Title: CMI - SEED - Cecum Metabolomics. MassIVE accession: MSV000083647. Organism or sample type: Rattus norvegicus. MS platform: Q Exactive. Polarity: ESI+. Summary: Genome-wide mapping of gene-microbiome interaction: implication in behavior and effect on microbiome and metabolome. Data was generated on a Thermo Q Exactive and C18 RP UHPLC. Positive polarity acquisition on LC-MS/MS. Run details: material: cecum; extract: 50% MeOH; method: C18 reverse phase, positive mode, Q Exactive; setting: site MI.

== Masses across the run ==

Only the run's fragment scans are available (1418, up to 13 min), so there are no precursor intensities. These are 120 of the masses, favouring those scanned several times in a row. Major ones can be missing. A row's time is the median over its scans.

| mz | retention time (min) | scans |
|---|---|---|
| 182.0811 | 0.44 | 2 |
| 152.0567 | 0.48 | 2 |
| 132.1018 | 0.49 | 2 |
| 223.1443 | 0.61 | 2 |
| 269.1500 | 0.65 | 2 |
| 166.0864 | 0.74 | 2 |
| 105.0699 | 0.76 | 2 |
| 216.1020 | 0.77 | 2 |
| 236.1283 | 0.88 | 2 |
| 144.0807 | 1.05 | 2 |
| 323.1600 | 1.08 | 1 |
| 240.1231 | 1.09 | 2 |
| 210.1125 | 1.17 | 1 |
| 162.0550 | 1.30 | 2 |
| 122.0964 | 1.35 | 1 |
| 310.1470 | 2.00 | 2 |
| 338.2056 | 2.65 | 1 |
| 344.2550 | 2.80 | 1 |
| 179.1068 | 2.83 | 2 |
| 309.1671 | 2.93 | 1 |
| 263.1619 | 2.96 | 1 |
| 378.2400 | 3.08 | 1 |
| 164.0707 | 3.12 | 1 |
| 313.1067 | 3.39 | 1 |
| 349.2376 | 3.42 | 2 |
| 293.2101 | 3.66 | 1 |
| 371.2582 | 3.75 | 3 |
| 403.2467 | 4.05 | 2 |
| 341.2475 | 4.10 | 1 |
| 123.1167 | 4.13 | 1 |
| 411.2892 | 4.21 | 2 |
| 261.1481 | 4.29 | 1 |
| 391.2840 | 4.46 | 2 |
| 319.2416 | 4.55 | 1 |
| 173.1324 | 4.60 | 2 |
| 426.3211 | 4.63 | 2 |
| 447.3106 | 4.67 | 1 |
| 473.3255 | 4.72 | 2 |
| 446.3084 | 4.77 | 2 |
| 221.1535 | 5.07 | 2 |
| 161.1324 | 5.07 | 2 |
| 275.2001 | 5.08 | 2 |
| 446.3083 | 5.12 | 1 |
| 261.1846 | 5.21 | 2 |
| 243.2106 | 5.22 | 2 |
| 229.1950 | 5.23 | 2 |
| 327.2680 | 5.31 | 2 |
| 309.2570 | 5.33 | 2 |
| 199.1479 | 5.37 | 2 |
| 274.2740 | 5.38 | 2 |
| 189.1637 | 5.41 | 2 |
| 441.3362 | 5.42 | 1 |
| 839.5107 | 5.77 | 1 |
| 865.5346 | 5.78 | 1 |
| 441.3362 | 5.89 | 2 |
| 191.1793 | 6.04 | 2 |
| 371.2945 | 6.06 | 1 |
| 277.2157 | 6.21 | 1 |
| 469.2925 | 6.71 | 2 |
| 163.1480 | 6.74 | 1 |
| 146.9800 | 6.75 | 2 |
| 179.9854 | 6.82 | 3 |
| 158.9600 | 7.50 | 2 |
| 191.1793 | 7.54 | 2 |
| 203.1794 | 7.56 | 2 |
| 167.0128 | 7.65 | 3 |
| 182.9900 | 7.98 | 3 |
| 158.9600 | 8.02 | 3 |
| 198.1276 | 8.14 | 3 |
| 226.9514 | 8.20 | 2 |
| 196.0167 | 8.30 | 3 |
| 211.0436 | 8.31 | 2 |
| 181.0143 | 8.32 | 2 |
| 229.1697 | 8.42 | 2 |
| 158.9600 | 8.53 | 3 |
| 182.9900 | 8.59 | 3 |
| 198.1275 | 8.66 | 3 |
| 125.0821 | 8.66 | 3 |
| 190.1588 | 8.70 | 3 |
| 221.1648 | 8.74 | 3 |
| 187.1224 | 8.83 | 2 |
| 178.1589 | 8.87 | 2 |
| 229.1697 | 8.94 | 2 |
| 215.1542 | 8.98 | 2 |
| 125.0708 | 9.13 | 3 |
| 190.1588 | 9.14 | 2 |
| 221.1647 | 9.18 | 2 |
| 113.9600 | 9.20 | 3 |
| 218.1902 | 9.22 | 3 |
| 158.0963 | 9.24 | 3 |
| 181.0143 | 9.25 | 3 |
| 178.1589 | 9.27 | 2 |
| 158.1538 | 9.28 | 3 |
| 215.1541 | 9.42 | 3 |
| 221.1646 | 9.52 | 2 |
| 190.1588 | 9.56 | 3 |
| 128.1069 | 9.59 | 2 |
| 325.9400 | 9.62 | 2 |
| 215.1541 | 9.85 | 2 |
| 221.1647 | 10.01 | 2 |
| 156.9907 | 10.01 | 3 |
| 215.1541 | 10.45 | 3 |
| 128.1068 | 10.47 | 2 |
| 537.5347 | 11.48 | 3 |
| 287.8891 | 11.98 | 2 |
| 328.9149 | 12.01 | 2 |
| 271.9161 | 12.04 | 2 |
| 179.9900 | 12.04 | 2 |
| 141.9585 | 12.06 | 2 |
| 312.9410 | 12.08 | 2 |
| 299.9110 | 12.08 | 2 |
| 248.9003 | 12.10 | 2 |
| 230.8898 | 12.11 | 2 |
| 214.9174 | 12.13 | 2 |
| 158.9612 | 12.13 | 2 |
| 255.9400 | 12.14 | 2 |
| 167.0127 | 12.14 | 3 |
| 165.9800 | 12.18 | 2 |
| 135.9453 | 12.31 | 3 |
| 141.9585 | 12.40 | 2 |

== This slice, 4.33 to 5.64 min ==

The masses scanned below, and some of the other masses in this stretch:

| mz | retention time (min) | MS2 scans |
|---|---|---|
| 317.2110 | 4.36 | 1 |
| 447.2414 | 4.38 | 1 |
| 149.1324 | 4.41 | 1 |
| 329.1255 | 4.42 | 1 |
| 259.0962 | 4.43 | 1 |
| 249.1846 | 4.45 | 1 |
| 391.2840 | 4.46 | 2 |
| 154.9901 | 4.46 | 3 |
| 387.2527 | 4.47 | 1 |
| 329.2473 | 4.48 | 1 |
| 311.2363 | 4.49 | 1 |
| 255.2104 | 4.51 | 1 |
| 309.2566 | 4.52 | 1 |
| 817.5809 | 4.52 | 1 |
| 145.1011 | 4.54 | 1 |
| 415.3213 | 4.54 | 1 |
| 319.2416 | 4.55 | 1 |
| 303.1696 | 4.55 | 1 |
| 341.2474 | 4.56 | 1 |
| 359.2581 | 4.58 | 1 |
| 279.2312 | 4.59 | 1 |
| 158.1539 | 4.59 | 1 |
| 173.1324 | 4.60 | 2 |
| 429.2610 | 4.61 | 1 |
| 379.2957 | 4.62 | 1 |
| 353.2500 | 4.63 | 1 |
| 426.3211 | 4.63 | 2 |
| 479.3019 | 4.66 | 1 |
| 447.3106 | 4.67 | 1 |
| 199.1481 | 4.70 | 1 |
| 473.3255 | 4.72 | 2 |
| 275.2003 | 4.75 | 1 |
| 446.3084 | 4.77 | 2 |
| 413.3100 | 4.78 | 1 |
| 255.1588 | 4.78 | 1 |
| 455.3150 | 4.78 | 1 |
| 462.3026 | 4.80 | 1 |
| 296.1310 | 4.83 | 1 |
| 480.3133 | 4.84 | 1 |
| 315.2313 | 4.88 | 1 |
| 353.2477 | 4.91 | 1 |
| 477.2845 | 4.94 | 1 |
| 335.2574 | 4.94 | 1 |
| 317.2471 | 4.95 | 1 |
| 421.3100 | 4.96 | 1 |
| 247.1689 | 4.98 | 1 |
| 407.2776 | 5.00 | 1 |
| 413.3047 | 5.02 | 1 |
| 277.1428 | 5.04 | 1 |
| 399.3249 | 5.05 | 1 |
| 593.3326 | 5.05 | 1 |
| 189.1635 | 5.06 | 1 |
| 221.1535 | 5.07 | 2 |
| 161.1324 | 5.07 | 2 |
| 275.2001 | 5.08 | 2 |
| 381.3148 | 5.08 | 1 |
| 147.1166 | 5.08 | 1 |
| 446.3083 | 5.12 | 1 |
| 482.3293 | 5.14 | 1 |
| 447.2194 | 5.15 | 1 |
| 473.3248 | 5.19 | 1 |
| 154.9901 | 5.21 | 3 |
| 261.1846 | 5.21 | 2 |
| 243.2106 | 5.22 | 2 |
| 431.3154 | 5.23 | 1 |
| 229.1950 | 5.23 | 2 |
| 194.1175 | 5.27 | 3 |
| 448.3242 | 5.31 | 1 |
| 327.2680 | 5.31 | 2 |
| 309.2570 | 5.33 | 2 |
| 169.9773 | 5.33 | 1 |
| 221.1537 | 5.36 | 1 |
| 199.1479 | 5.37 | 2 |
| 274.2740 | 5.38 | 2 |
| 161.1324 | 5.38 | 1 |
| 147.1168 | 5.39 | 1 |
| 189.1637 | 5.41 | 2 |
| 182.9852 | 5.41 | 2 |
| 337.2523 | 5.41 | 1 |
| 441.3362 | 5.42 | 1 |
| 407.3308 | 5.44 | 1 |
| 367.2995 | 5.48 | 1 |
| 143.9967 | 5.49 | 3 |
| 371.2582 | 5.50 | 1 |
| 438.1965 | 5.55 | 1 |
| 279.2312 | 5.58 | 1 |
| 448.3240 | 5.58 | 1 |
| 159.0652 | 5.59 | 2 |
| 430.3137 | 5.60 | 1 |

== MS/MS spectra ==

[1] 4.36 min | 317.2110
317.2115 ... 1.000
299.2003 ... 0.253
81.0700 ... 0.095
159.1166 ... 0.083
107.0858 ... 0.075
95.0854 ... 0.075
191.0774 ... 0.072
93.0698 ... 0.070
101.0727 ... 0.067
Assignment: The ion is C20H29O3+.
Fragment ions: m/z 317.2115 C20H29O3+ (precursor) | m/z 299.2003 C20H27O2+ (loss of H2O) | m/z 159.1166 C12H15+ (loss of C8H14O3) | m/z 107.0858 C8H11+ | m/z 95.0854 C7H11+ | m/z 93.0698 C7H9+ | m/z 81.0700 C6H9+

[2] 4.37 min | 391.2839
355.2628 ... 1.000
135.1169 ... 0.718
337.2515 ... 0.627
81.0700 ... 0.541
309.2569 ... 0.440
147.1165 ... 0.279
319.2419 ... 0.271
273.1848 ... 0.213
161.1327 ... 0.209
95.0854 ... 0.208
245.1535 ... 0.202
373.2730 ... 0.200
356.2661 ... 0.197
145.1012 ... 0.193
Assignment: C24H39O4+; most likely C24H38O4 as [M+H]+. No structure assigned. Class: Steroids and steroid derivatives.
Chance of each structure for C24H38O4 [M+H]+: 3beta,6beta-Dihydroxychol-4-en-24-oic Acid, CC(CCC(=O)O)C1CCC2C3CC(O)C4=CC(O)CCC4(C)C3CCC12C 0.06 | 3beta,7beta-Dihydroxychol-5-en-24-oic Acid, CC(CCC(=O)O)C1CCC2C3C(O)C=C4CC(O)CCC4(C)C3CCC12C 0.06 | not listed 0.88
Fragment ions: m/z 373.2730 C24H37O3+ (loss of H2O) | m/z 355.2628 C24H35O2+ (loss of 2 H2O) | m/z 337.2515 C24H33O+ (loss of 3 H2O) | m/z 319.2419 C24H31+ | m/z 309.2569 C23H33+ | m/z 273.1848 C18H25O2+ (loss of C6H14O2) | m/z 245.1535 C16H21O2+ (loss of C8H18O2) | m/z 161.1327 C12H17+ | m/z 147.1165 C11H15+ | m/z 145.1012 C11H13+ | m/z 135.1169 C10H15+ | m/z 95.0854 C7H11+ | m/z 81.0700 C6H9+

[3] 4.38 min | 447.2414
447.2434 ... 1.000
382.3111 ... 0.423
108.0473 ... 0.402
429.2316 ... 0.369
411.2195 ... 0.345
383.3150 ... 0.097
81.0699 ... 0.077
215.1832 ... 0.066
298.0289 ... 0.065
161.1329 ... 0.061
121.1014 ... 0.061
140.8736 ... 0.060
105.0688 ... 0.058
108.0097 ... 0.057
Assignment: Mass differences fit H2O to 429.2316, 2 H2O to 411.2195. By mass alone: 161.1329 C12H17+, 121.1014 C9H13+, 81.0699 C6H9+. Formula: undetermined. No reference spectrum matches.

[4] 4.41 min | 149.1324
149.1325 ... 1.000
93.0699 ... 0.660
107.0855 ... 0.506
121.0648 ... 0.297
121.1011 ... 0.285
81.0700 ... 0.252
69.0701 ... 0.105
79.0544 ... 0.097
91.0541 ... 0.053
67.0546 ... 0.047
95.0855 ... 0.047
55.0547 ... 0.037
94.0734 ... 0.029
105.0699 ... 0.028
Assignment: The ion is C11H17+.
Fragment ions: m/z 149.1325 C11H17+ (precursor) | m/z 121.1011 C9H13+ (loss of C2H4) | m/z 107.0855 C8H11+ (loss of C3H6) | m/z 105.0699 C8H9+ (loss of C3H8) | m/z 95.0855 C7H11+ (loss of C4H6) | m/z 93.0699 C7H9+ (loss of C4H8) | m/z 91.0541 C7H7+ (loss of C4H10) | m/z 81.0700 C6H9+ (loss of C5H8) | m/z 79.0544 C6H7+ (loss of C5H10) | m/z 69.0701 C5H9+ (loss of C6H8) | m/z 67.0546 C5H7+ (loss of C6H10) | m/z 55.0547 C4H7+ (loss of C7H10)

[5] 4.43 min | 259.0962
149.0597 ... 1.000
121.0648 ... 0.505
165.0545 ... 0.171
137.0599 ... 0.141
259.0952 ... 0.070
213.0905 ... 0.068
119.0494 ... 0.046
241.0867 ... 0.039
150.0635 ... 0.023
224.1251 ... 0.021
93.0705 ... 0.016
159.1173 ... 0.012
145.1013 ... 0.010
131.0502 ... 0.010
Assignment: The ion is C15H15O4+. Class: Stilbenes.
Fragment ions: m/z 259.0952 C15H15O4+ (precursor) | m/z 213.0905 C14H13O2+ (loss of CH2O2) | m/z 165.0545 C9H9O3+ (loss of C6H6O) | m/z 149.0597 C9H9O2+ (loss of C6H6O2) | m/z 137.0599 C8H9O2+ (loss of C7H6O2) | m/z 121.0648 C8H9O+ (loss of C7H6O3) | m/z 119.0494 C8H7O+ (loss of C7H8O3)

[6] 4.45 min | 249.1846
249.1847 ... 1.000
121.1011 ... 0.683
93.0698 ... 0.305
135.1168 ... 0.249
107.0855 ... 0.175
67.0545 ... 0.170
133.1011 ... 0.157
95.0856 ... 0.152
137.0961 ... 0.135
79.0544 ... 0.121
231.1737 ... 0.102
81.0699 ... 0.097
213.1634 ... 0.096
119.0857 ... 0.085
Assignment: The ion is C16H25O2+.
Fragment ions: m/z 249.1847 C16H25O2+ (precursor) | m/z 231.1737 C16H23O+ (loss of H2O) | m/z 213.1634 C16H21+ (loss of 2 H2O) | m/z 137.0961 C9H13O+ (loss of C7H12O) | m/z 135.1168 C10H15+ (loss of C6H10O2) | m/z 133.1011 C10H13+ (loss of C6H12O2) | m/z 121.1011 C9H13+ (loss of C7H12O2) | m/z 119.0857 C9H11+ (loss of C7H14O2) | m/z 107.0855 C8H11+ (loss of C8H14O2) | m/z 95.0856 C7H11+ (loss of C9H14O2) | m/z 93.0698 C7H9+ (loss of C9H16O2) | m/z 81.0699 C6H9+ (loss of C10H16O2) | m/z 79.0544 C6H7+ (loss of C10H18O2) | m/z 67.0545 C5H7+ (loss of C11H18O2)

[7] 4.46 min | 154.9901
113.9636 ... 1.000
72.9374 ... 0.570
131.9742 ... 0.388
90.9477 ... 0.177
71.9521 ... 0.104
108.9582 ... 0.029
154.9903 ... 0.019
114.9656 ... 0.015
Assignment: Likely inorganic or metal-containing ion.

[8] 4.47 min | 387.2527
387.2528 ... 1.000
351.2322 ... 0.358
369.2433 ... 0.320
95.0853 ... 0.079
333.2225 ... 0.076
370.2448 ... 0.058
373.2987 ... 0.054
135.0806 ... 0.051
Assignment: [M+H]+ of C24H34O4; a weak lead is Bufalin, CC12CCC(O)CC1CCC1C2CCC2(C)C(c3ccc(=O)oc3)CCC12O or something close to it. Class: Steroids and steroid derivatives.
Chance of each structure: Bufalin, CC12CCC(O)CC1CCC1C2CCC2(C)C(c3ccc(=O)oc3)CCC12O as [M+H]+ 0.38 | 12alpha-hydroxy-3-oxochola-4,6-dien-24-oate, CC(CCC(=O)O)C1CCC2C3C=CC4=CC(=O)CCC4(C)C3CC(O)C12C as [M+H]+ 0.14 | 3alpha,12alpha-Dihydroxy-6-oxo-5beta-chol-7-en-24-oic Acid, CC(CCC(=O)O)C1CCC2C3=CC(=O)C4CC(O)CCC4(C)C3CC(O)C21C as [M+H-H2O]+ 0.10 | not listed 0.38
Fragment ions: m/z 387.2528 C24H35O4+ (precursor) | m/z 369.2433 C24H33O3+ (loss of H2O) | m/z 351.2322 C24H31O2+ (loss of 2 H2O) | m/z 333.2225 C24H29O+ (loss of 3 H2O) | m/z 135.0806 C9H11O+ | m/z 95.0853 C7H11+

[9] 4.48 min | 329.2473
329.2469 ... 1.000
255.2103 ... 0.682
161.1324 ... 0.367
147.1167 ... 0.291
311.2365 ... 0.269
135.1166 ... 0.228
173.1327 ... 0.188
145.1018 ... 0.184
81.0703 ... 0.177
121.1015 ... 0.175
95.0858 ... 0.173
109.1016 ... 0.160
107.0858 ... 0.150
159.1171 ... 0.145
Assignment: The ion is C22H33O2+. Class: Steroids and steroid derivatives.
Fragment ions: m/z 329.2469 C22H33O2+ (precursor) | m/z 311.2365 C22H31O+ (loss of H2O) | m/z 255.2103 C19H27+ (loss of C3H6O2) | m/z 173.1327 C13H17+ (loss of C9H16O2) | m/z 161.1324 C12H17+ (loss of C10H16O2) | m/z 159.1171 C12H15+ (loss of C10H18O2) | m/z 147.1167 C11H15+ (loss of C11H18O2) | m/z 145.1018 C11H13+ (loss of C11H20O2) | m/z 135.1166 C10H15+ (loss of C12H18O2) | m/z 121.1015 C9H13+ | m/z 109.1016 C8H13+ | m/z 107.0858 C8H11+ | m/z 95.0858 C7H11+ | m/z 81.0703 C6H9+

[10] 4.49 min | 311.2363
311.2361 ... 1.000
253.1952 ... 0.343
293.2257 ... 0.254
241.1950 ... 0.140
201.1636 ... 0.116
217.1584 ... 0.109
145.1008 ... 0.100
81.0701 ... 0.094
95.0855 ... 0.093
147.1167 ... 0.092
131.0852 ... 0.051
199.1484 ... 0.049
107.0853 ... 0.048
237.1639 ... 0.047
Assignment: The ion is C22H31O+.
Fragment ions: m/z 311.2361 C22H31O+ (precursor) | m/z 293.2257 C22H29+ (loss of H2O) | m/z 253.1952 C19H25+ (loss of C3H6O) | m/z 241.1950 C18H25+ (loss of C4H6O) | m/z 237.1639 C18H21+ (loss of C4H10O) | m/z 217.1584 C15H21O+ (loss of C7H10) | m/z 201.1636 C15H21+ (loss of C7H10O) | m/z 199.1484 C15H19+ (loss of C7H12O) | m/z 147.1167 C11H15+ (loss of C11H16O) | m/z 145.1008 C11H13+ (loss of C11H18O) | m/z 131.0852 C10H11+ (loss of C12H20O) | m/z 107.0853 C8H11+ | m/z 95.0855 C7H11+ | m/z 81.0701 C6H9+

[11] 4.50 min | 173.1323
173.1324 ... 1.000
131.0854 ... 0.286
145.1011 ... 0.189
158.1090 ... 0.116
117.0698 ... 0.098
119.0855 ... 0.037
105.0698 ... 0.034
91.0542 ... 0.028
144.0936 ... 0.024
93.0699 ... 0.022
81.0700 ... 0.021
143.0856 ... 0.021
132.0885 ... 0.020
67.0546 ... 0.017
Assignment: The ion is C13H17+. Possibly formed in the source.
Fragment ions: m/z 173.1324 C13H17+ (precursor) | m/z 158.1090 C12H14+• | m/z 145.1011 C11H13+ (loss of C2H4) | m/z 143.0856 C11H11+ (loss of C2H6) | m/z 131.0854 C10H11+ (loss of C3H6) | m/z 119.0855 C9H11+ (loss of C4H6) | m/z 117.0698 C9H9+ (loss of C4H8) | m/z 105.0698 C8H9+ (loss of C5H8) | m/z 93.0699 C7H9+ (loss of C6H8) | m/z 91.0542 C7H7+ (loss of C6H10) | m/z 81.0700 C6H9+ (loss of C7H8) | m/z 67.0546 C5H7+ (loss of C8H10)

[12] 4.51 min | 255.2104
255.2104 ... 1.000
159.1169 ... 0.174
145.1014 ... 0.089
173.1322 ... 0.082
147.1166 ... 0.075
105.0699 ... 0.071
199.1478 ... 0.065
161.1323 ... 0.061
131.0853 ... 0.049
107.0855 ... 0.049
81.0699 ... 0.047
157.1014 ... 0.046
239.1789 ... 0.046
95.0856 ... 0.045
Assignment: The ion is C19H27+.
Chance of each structure for C19H30O2 [M+H-2H2O]+: CC12C=CCC1C1C(O)CC3CC(O)CCC3(C)C1CC2 0.10 | not listed 0.90
Fragment ions: m/z 255.2104 C19H27+ (precursor) | m/z 239.1789 C18H23+ (loss of CH4) | m/z 199.1478 C15H19+ (loss of C4H8) | m/z 173.1322 C13H17+ (loss of C6H10) | m/z 161.1323 C12H17+ (loss of C7H10) | m/z 159.1169 C12H15+ (loss of C7H12) | m/z 157.1014 C12H13+ (loss of C7H14) | m/z 147.1166 C11H15+ (loss of C8H12) | m/z 145.1014 C11H13+ (loss of C8H14) | m/z 131.0853 C10H11+ (loss of C9H16) | m/z 107.0855 C8H11+ (loss of C11H16) | m/z 105.0699 C8H9+ (loss of C11H18) | m/z 95.0856 C7H11+ (loss of C12H16) | m/z 81.0699 C6H9+ (loss of C13H18)

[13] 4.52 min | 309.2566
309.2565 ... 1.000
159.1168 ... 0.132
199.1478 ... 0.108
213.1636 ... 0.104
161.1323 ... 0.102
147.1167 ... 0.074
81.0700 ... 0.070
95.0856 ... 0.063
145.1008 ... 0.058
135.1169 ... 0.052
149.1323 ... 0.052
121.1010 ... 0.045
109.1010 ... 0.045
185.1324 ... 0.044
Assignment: The ion is C23H33+. Possibly formed in the source.
Fragment ions: m/z 309.2565 C23H33+ (precursor) | m/z 213.1636 C16H21+ (loss of C7H12) | m/z 199.1478 C15H19+ (loss of C8H14) | m/z 185.1324 C14H17+ (loss of C9H16) | m/z 161.1323 C12H17+ (loss of C11H16) | m/z 159.1168 C12H15+ (loss of C11H18) | m/z 149.1323 C11H17+ (loss of C12H16) | m/z 147.1167 C11H15+ (loss of C12H18) | m/z 145.1008 C11H13+ (loss of C12H20) | m/z 135.1169 C10H15+ (loss of C13H18) | m/z 121.1010 C9H13+ (loss of C14H20) | m/z 109.1010 C8H13+ | m/z 95.0856 C7H11+ | m/z 81.0700 C6H9+

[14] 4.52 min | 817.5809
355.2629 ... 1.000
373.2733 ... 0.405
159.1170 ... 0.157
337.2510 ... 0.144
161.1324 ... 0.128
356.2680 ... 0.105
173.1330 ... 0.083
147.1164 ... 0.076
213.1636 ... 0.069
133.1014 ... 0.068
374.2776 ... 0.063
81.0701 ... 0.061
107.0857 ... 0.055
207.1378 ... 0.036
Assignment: The ion is C48H81O10+. Class: Steroids and steroid derivatives.
Fragment ions: m/z 373.2733 C24H37O3+ | m/z 355.2629 C24H35O2+ | m/z 213.1636 C16H21+ | m/z 173.1330 C13H17+ | m/z 161.1324 C12H17+ | m/z 159.1170 C12H15+ | m/z 147.1164 C11H15+ | m/z 133.1014 C10H13+ | m/z 107.0857 C8H11+ | m/z 81.0701 C6H9+

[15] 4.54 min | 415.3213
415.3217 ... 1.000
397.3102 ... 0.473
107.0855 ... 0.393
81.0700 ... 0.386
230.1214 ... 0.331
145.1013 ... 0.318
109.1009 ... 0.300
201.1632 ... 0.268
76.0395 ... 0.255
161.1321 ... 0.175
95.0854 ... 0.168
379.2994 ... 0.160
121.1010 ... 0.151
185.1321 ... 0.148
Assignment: The ion is C27H43O3+. Class: Steroids and steroid derivatives.
Fragment ions: m/z 415.3217 C27H43O3+ (precursor) | m/z 397.3102 C27H41O2+ (loss of H2O) | m/z 379.2994 C27H39O+ (loss of 2 H2O) | m/z 201.1632 C15H21+ | m/z 185.1321 C14H17+ | m/z 161.1321 C12H17+ | m/z 145.1013 C11H13+ | m/z 121.1010 C9H13+ | m/z 109.1009 C8H13+ | m/z 107.0855 C8H11+ | m/z 95.0854 C7H11+ | m/z 81.0700 C6H9+

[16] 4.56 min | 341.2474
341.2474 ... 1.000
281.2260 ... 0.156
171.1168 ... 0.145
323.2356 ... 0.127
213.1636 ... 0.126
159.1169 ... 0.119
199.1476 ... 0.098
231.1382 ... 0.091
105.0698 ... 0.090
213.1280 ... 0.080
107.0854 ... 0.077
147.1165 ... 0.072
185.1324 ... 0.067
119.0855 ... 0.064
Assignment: The ion is C23H33O2+. Class: Steroids and steroid derivatives.
Fragment ions: m/z 341.2474 C23H33O2+ (precursor) | m/z 323.2356 C23H31O+ (loss of H2O) | m/z 281.2260 C21H29+ (loss of C2H4O2) | m/z 231.1382 C15H19O2+ (loss of C8H14) | m/z 213.1636 C16H21+ (loss of C7H12O2) | m/z 213.1280 C15H17O+ (loss of C8H16O) | m/z 199.1476 C15H19+ (loss of C8H14O2) | m/z 185.1324 C14H17+ (loss of C9H16O2) | m/z 171.1168 C13H15+ (loss of C10H18O2) | m/z 159.1169 C12H15+ (loss of C11H18O2) | m/z 147.1165 C11H15+ (loss of C12H18O2) | m/z 119.0855 C9H11+ | m/z 107.0854 C8H11+ | m/z 105.0698 C8H9+

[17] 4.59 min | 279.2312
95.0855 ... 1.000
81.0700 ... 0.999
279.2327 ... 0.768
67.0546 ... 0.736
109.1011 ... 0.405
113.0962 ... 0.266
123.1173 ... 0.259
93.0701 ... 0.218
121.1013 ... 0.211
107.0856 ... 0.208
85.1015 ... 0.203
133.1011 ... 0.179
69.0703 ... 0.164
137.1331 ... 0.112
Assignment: The ion is C18H31O2+.
Fragment ions: m/z 279.2327 C18H31O2+ (precursor) | m/z 137.1331 C10H17+ (loss of C8H14O2) | m/z 133.1011 C10H13+ (loss of C8H18O2) | m/z 123.1173 C9H15+ (loss of C9H16O2) | m/z 121.1013 C9H13+ (loss of C9H18O2) | m/z 113.0962 C7H13O+ (loss of C11H18O) | m/z 109.1011 C8H13+ (loss of C10H18O2) | m/z 107.0856 C8H11+ (loss of C10H20O2) | m/z 95.0855 C7H11+ (loss of C11H20O2) | m/z 93.0701 C7H9+ (loss of C11H22O2) | m/z 85.1015 C6H13+ (loss of C12H18O2) | m/z 81.0700 C6H9+ (loss of C12H22O2) | m/z 69.0703 C5H9+ | m/z 67.0546 C5H7+

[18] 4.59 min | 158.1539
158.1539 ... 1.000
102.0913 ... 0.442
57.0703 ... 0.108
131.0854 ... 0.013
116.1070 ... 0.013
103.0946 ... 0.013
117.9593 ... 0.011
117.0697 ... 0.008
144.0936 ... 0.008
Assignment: C9H20NO+; most likely C9H19NO as [M+H]+. No structure assigned.
Fragment ions: m/z 158.1539 C9H20NO+ (precursor) | m/z 102.0913 C5H12NO+ (loss of C4H8) | m/z 57.0703 C4H9+ (loss of C5H11NO)

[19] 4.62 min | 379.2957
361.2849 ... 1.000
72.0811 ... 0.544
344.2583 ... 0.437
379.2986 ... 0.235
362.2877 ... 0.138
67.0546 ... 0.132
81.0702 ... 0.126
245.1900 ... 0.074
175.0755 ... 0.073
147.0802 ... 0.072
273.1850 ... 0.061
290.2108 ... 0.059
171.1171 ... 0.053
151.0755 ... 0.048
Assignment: C22H39N2O3+; most likely C22H38N2O3 as [M+H]+. No structure assigned.
Fragment ions: m/z 379.2986 C22H39N2O3+ (precursor) | m/z 361.2849 C22H37N2O2+ (loss of H2O) | m/z 344.2583 C22H34NO2+ (loss of H2O + NH3) | m/z 290.2108 C18H28NO2+ (loss of C4H11NO) | m/z 245.1900 C17H25O+ (loss of C5H14N2O2) | m/z 175.0755 C11H11O2+ | m/z 171.1171 C13H15+ | m/z 151.0755 C9H11O2+ | m/z 147.0802 C10H11O+ | m/z 81.0702 C6H9+ | m/z 72.0811 C4H10N+ | m/z 67.0546 C5H7+

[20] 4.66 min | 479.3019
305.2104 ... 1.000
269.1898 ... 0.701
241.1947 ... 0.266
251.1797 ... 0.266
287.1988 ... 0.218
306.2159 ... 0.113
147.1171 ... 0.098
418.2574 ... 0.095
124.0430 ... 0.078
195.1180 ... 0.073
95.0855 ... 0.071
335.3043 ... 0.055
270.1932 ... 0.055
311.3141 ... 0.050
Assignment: C27H43O7+; most likely C27H42O7 as [M+H]+. No structure assigned. Class: Steroids and steroid derivatives.
Fragment ions: m/z 305.2104 C19H29O3+ (loss of C8H14O4) | m/z 269.1898 C19H25O+ | m/z 251.1797 C19H23+ | m/z 241.1947 C18H25+ | m/z 147.1171 C11H15+ | m/z 95.0855 C7H11+

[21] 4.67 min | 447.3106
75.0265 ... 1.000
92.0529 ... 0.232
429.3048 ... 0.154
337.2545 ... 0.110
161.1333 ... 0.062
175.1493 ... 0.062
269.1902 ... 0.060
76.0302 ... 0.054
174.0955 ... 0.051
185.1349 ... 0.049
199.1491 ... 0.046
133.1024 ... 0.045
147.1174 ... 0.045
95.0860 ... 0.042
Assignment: Tentative composition C27H44NO2S+. The selected precursor is its M+1 isotope peak.

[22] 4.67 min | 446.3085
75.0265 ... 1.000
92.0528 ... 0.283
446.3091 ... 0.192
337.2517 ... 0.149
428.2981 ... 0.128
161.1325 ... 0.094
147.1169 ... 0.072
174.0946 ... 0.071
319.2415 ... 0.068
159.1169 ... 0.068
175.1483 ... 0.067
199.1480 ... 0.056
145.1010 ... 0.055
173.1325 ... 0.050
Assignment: Level 3: related to the [M+H-2H2O]+ ion of Met-bMCA, CSCCC(NC(=O)CCC(C)C1CCC2C3C(O)C(O)C4CC(O)CCC4(C)C3CCC12C)C(=O)O, with -C2H2O2 (-58.0055 Da). That gives C27H44NO2S+. The formula is firmer than the structure.
Fragment ions: m/z 446.3091 C27H44NO2S+ (precursor) | m/z 428.2981 C27H42NOS+ (loss of H2O) | m/z 337.2517 C24H33O+ | m/z 319.2415 C24H31+ | m/z 199.1480 C15H19+ | m/z 175.1483 C13H19+ | m/z 174.0946 C8H16NOS+ | m/z 173.1325 C13H17+ | m/z 161.1325 C12H17+ | m/z 159.1169 C12H15+ | m/z 147.1169 C11H15+ | m/z 145.1010 C11H13+ | m/z 92.0528 C3H10NS+ | m/z 75.0265 C3H7S+

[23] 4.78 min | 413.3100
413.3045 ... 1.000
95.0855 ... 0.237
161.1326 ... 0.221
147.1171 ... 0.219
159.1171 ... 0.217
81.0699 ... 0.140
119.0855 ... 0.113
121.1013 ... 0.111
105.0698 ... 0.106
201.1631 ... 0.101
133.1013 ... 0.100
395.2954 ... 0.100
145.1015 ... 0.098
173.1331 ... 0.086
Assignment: By mass alone: 173.1331 C13H17+, 161.1326 C12H17+, 159.1171 C12H15+, 147.1171 C11H15+, 145.1015 C11H13+, 133.1013 C10H13+, 121.1013 C9H13+, 119.0855 C9H11+, 105.0698 C8H9+, 95.0855 C7H11+, 81.0699 C6H9+. Formula: undetermined. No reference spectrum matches.

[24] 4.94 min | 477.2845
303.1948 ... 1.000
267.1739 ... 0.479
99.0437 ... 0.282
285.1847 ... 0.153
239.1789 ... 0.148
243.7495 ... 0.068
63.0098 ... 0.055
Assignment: C27H41O7+; most likely C27H40O7 as [M+H]+. No structure assigned.
Fragment ions: m/z 303.1948 C19H27O3+ (loss of C8H14O4) | m/z 285.1847 C19H25O2+ (loss of C8H16O5) | m/z 267.1739 C19H23O+ | m/z 239.1789 C18H23+ | m/z 99.0437 C5H7O2+

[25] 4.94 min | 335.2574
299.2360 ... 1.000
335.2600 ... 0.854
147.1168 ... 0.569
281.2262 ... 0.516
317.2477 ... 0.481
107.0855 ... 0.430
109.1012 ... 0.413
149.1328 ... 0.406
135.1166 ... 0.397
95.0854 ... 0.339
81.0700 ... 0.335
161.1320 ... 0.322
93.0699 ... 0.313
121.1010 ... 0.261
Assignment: [M+H]+ of C21H34O3; a weak lead is 11-Keto-pregnanediol, CC(O)C1CCC2C3CCC4CC(O)CCC4(C)C3C(=O)CC12C or something close to it.
Chance of each structure for C21H34O3 [M+H]+: 11-Keto-pregnanediol, CC(O)C1CCC2C3CCC4CC(O)CCC4(C)C3C(=O)CC12C 0.11 | not listed 0.89
Fragment ions: m/z 335.2600 C21H35O3+ (precursor) | m/z 317.2477 C21H33O2+ (loss of H2O) | m/z 299.2360 C21H31O+ (loss of 2 H2O) | m/z 281.2262 C21H29+ (loss of 3 H2O) | m/z 161.1320 C12H17+ (loss of C9H18O3) | m/z 149.1328 C11H17+ (loss of C10H18O3) | m/z 147.1168 C11H15+ (loss of C10H20O3) | m/z 135.1166 C10H15+ | m/z 121.1010 C9H13+ | m/z 109.1012 C8H13+ | m/z 107.0855 C8H11+ | m/z 95.0854 C7H11+ | m/z 93.0699 C7H9+ | m/z 81.0700 C6H9+

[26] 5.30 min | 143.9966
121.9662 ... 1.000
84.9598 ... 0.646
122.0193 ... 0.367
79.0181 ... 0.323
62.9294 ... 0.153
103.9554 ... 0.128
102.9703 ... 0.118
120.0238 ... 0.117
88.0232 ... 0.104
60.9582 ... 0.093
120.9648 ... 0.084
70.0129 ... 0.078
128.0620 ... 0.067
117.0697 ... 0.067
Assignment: By mass alone: 79.0181 C5H3O+. Formula: undetermined. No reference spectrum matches.

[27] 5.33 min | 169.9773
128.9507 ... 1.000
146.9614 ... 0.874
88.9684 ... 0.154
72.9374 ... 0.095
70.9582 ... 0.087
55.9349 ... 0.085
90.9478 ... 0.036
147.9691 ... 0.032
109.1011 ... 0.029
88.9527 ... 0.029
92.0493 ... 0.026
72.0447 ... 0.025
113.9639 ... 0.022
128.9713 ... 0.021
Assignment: Likely inorganic or metal-containing ion.

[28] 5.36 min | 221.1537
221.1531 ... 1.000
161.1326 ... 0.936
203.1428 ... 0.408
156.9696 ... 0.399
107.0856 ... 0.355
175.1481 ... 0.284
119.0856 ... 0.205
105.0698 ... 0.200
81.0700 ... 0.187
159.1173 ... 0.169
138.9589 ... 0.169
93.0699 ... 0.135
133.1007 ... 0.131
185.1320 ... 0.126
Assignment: C14H21O2+; most likely C14H20O2 as [M+H]+. No structure assigned.
Chance of each structure for C14H20O2 [M+H]+: C=C1CCCC2(C)CC3OC(=O)CC3CC12 0.10 | not listed 0.90
Fragment ions: m/z 221.1531 C14H21O2+ (precursor) | m/z 203.1428 C14H19O+ (loss of H2O) | m/z 185.1320 C14H17+ (loss of 2 H2O) | m/z 175.1481 C13H19+ (loss of CH2O2) | m/z 161.1326 C12H17+ (loss of C2H4O2) | m/z 159.1173 C12H15+ (loss of C2H6O2) | m/z 133.1007 C10H13+ (loss of C4H8O2) | m/z 119.0856 C9H11+ (loss of C5H10O2) | m/z 107.0856 C8H11+ (loss of C6H10O2) | m/z 105.0698 C8H9+ (loss of C6H12O2) | m/z 93.0699 C7H9+ (loss of C7H12O2) | m/z 81.0700 C6H9+ (loss of C8H12O2)

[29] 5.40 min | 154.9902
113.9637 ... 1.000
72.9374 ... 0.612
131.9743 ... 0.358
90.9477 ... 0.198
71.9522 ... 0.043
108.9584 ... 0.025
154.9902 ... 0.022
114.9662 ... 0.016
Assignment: Likely inorganic or metal-containing ion.

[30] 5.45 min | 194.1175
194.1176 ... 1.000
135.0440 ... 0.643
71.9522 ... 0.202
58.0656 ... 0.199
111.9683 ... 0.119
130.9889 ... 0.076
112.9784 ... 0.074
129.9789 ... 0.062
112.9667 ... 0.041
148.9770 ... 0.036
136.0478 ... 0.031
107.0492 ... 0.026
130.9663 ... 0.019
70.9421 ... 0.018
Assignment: C11H16NO2+; most likely C11H16NO2 as [M]+. No structure assigned.
Chance of each structure for C11H16NO2 [M]+: (4-carboxyphenyl)methyl-trimethylazanium, C[N+](C)(C)Cc1ccc(C(=O)O)cc1 0.48 | (3-carboxyphenyl)methyl-trimethylazanium, C[N+](C)(C)Cc1cccc(C(=O)O)c1 0.03 | not listed 0.49
Fragment ions: m/z 194.1176 C11H16NO2+ (precursor) | m/z 135.0440 C8H7O2+ (loss of C3H9N) | m/z 107.0492 C7H7O+ (loss of C4H9NO) | m/z 58.0656 C3H8N+ (loss of C8H8O2)

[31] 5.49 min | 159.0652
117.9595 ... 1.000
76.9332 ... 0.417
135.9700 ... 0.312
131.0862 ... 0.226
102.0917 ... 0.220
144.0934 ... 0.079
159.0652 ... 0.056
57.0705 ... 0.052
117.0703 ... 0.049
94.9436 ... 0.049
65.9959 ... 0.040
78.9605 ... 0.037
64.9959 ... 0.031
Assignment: Likely inorganic or metal-containing ion. A better scan would help confirm this.

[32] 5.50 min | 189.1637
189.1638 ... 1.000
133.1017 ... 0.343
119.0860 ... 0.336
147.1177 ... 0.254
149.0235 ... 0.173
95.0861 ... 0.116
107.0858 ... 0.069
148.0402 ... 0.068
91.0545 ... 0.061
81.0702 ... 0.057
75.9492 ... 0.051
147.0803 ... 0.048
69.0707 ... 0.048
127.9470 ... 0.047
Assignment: The ion is C14H21+. A better scan would help confirm this.
Chance of each structure for C14H22O [M+H-H2O]+: C=C(C)C1CCC2(C)CCC(O)C=C2C1 0.08 | CC1=CC2(C=CC(C)O2)C(C(C)C)CC1 0.03 | 7,7-dimethyl-6-methylidenetricyclo[6.2.1.01,5]undecan-3-ol, C=C1C2CC(O)CC23CCC(C3)C1(C)C 0.03 | not listed 0.86
Fragment ions: m/z 189.1638 C14H21+ (precursor) | m/z 147.1177 C11H15+ (loss of C3H6) | m/z 133.1017 C10H13+ (loss of C4H8) | m/z 119.0860 C9H11+ (loss of C5H10) | m/z 107.0858 C8H11+ (loss of C6H10) | m/z 95.0861 C7H11+ (loss of C7H10) | m/z 91.0545 C7H7+ (loss of C7H14) | m/z 81.0702 C6H9+ (loss of C8H12) | m/z 69.0707 C5H9+ (loss of C9H12)

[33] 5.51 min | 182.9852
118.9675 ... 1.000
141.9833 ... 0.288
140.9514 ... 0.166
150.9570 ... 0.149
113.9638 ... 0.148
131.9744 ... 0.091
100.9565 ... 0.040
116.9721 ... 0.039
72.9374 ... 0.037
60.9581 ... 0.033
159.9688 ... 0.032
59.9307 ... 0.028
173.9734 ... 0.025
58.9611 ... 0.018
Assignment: Likely inorganic or metal-containing ion.

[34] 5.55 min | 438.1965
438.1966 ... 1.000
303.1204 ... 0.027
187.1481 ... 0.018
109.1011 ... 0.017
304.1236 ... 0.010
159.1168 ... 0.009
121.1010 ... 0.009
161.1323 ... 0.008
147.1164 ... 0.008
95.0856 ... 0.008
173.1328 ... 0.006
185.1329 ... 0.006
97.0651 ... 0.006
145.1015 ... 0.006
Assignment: By mass alone: 173.1328 C13H17+, 161.1323 C12H17+, 159.1168 C12H15+, 147.1164 C11H15+, 145.1015 C11H13+, 121.1010 C9H13+, 109.1011 C8H13+, 97.0651 C6H9O+, 95.0856 C7H11+. Formula: undetermined. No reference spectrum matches.

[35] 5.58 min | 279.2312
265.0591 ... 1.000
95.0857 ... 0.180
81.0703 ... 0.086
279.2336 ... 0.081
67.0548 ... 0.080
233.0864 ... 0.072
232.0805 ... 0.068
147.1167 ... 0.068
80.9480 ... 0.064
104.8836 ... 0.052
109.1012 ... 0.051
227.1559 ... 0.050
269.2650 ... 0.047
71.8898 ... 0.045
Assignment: The ion is C18H31O2+. A better scan would help confirm this. Some main peaks are unassigned, so the spectrum may be mixed.

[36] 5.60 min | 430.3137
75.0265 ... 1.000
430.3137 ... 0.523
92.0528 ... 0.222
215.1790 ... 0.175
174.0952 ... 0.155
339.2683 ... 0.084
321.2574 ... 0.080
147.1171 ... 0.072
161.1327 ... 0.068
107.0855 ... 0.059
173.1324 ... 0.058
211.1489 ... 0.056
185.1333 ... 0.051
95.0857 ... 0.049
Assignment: C27H44NOS+; most likely C27H47NO3S as [M+H-2H2O]+. No structure assigned.
Chance of each structure for C27H47NO3S [M+H-2H2O]+: CSCCNC(=O)CCC(C)C1CCC2C3C(O)CC4CC(O)CCC4(C)C3CCC12C 0.24 | CSCCNC(=O)CCC(C)C1CCC2C3CC(O)C4CC(O)CCC4(C)C3CCC12C (in silico) 0.11 | CSCCNC(=O)CCC(C)C1CCC2C3CCC4CC(O)CCC4(C)C3CC(O)C12C 0.04 | not listed 0.61
Fragment ions: m/z 430.3137 C27H44NOS+ (precursor) | m/z 339.2683 C24H35O+ (loss of C3H9NS) | m/z 321.2574 C24H33+ | m/z 215.1790 C16H23+ | m/z 211.1489 C16H19+ | m/z 185.1333 C14H17+ | m/z 174.0952 C8H16NOS+ | m/z 173.1324 C13H17+ | m/z 161.1327 C12H17+ | m/z 147.1171 C11H15+ | m/z 107.0855 C8H11+ | m/z 95.0857 C7H11+ | m/z 92.0528 C3H10NS+ | m/z 75.0265 C3H7S+

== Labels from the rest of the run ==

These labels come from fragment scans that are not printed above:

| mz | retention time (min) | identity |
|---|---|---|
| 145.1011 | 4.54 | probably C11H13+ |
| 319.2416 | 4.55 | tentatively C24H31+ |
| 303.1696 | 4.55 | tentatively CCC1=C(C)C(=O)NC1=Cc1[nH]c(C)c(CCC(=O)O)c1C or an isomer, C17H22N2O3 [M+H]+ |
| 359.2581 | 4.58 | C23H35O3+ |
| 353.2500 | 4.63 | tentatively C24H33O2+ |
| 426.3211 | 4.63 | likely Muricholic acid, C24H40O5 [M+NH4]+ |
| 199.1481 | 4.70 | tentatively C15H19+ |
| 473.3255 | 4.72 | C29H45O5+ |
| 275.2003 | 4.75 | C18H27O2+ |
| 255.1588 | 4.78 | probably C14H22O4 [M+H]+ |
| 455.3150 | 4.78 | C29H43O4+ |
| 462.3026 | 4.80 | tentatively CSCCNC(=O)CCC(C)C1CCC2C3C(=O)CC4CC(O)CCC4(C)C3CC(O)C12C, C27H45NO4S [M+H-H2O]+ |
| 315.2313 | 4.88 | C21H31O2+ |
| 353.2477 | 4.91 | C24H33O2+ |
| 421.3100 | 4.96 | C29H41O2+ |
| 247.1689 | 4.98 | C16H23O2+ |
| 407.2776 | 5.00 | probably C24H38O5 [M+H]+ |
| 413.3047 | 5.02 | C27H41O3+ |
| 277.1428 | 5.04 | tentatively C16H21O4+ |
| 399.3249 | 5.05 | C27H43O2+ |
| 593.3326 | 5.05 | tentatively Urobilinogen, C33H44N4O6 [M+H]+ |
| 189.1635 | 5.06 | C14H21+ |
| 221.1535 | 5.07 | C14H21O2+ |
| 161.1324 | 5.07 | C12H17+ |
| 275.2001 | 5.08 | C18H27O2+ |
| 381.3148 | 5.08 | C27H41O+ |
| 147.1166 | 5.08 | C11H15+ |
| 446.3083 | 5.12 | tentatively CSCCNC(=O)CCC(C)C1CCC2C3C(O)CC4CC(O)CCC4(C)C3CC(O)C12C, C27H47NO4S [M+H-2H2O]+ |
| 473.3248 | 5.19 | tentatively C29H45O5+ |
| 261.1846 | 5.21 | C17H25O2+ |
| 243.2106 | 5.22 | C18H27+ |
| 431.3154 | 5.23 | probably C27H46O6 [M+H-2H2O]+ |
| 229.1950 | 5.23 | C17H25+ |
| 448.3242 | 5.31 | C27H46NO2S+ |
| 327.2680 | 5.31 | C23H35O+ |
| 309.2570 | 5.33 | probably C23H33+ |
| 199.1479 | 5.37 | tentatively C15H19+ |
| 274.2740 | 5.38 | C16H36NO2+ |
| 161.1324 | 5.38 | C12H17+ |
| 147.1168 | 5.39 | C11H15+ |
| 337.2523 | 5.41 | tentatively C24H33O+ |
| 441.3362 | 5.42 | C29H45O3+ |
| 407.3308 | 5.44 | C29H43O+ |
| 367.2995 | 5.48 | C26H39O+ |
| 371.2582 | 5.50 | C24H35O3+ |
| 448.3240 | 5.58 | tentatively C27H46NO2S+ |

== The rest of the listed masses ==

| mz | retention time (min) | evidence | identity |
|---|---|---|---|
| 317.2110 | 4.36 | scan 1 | C20H29O3+ |
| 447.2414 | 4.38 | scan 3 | unknown |
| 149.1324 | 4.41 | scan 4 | C11H17+ |
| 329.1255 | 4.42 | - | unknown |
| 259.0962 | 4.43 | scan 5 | C15H15O4+ |
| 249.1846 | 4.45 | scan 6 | C16H25O2+ |
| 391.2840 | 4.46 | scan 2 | probably C24H38O4 [M+H]+ |
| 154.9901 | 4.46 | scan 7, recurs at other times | probably an inorganic or metal-containing ion (perhaps background, or a peak's tail) |
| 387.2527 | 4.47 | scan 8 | tentatively Bufalin or an isomer, C24H34O4 [M+H]+ |
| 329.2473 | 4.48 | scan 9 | C22H33O2+ |
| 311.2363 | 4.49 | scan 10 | C22H31O+ |
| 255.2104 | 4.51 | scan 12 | C19H27+ |
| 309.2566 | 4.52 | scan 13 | probably C23H33+ |
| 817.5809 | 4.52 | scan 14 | C48H81O10+ |
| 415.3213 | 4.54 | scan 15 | C27H43O3+ |
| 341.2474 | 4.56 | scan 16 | C23H33O2+ |
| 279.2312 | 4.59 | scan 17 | C18H31O2+ |
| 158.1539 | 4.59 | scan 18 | probably C9H19NO [M+H]+ |
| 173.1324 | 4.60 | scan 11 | C13H17+ |
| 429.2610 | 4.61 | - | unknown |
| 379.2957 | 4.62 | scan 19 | probably C22H38N2O3 [M+H]+ |
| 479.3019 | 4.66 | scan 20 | probably C27H42O7 [M+H]+ |
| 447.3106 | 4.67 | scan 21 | perhaps an isotope peak of C27H44NO2S+ |
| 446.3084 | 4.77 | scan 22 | C27H44NO2S+ |
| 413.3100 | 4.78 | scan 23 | unknown |
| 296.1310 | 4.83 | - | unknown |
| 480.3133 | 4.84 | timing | probably [M+H]+ of the molecule that gives 462.3026 (C27H45NO4S) |
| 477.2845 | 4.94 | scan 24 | probably C27H40O7 [M+H]+ |
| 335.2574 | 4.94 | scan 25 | tentatively 11-Keto-pregnanediol or an isomer, C21H34O3 [M+H]+ |
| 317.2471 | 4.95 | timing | probably [M+H-H2O]+ of the molecule that gives 335.2574 (tentatively 11-Keto-pregnanediol or an isomer) |
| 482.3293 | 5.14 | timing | probably [M+H]+ of the molecule that gives 446.3083 (C27H47NO4S) |
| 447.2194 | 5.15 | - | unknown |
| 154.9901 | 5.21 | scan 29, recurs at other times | probably an inorganic or metal-containing ion (perhaps background, or a peak's tail) |
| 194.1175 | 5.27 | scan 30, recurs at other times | probably C11H16NO2 [M]+ (perhaps background, or a peak's tail) |
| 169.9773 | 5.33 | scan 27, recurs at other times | probably an inorganic or metal-containing ion (perhaps background, or a peak's tail) |
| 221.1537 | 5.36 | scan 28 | probably C14H20O2 [M+H]+ |
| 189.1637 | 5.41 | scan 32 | probably C14H21+ |
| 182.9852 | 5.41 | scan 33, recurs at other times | probably an inorganic or metal-containing ion (perhaps background, or a peak's tail) |
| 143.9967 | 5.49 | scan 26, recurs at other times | unknown (perhaps background, or a peak's tail) |
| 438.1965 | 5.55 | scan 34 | unknown |
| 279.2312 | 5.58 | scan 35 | probably C18H31O2+ (the spectrum may be mixed) |
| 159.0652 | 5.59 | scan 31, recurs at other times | probably an inorganic or metal-containing ion (perhaps background, or a peak's tail) |
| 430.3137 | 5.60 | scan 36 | probably C27H47NO3S [M+H-2H2O]+ |

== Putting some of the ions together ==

- At 4.80 min, 2 masses probably come from one molecule, tentatively CSCCNC(=O)CCC(C)C1CCC2C3C(=O)CC4CC(O)CCC4(C)C3CC(O)C12C (C27H45NO4S): 462.3026 [M+H-H2O]+ and 480.3133 [M+H]+.
- At 4.94 min, 2 masses probably come from one molecule, tentatively 11-Keto-pregnanediol or an isomer (C21H34O3): 335.2574 [M+H]+ and 317.2471 [M+H-H2O]+.
- At 5.12 min, 2 masses probably come from one molecule, tentatively CSCCNC(=O)CCC(C)C1CCC2C3C(O)CC4CC(O)CCC4(C)C3CC(O)C12C (C27H47NO4S): 446.3083 [M+H-2H2O]+ and 482.3293 [M+H]+.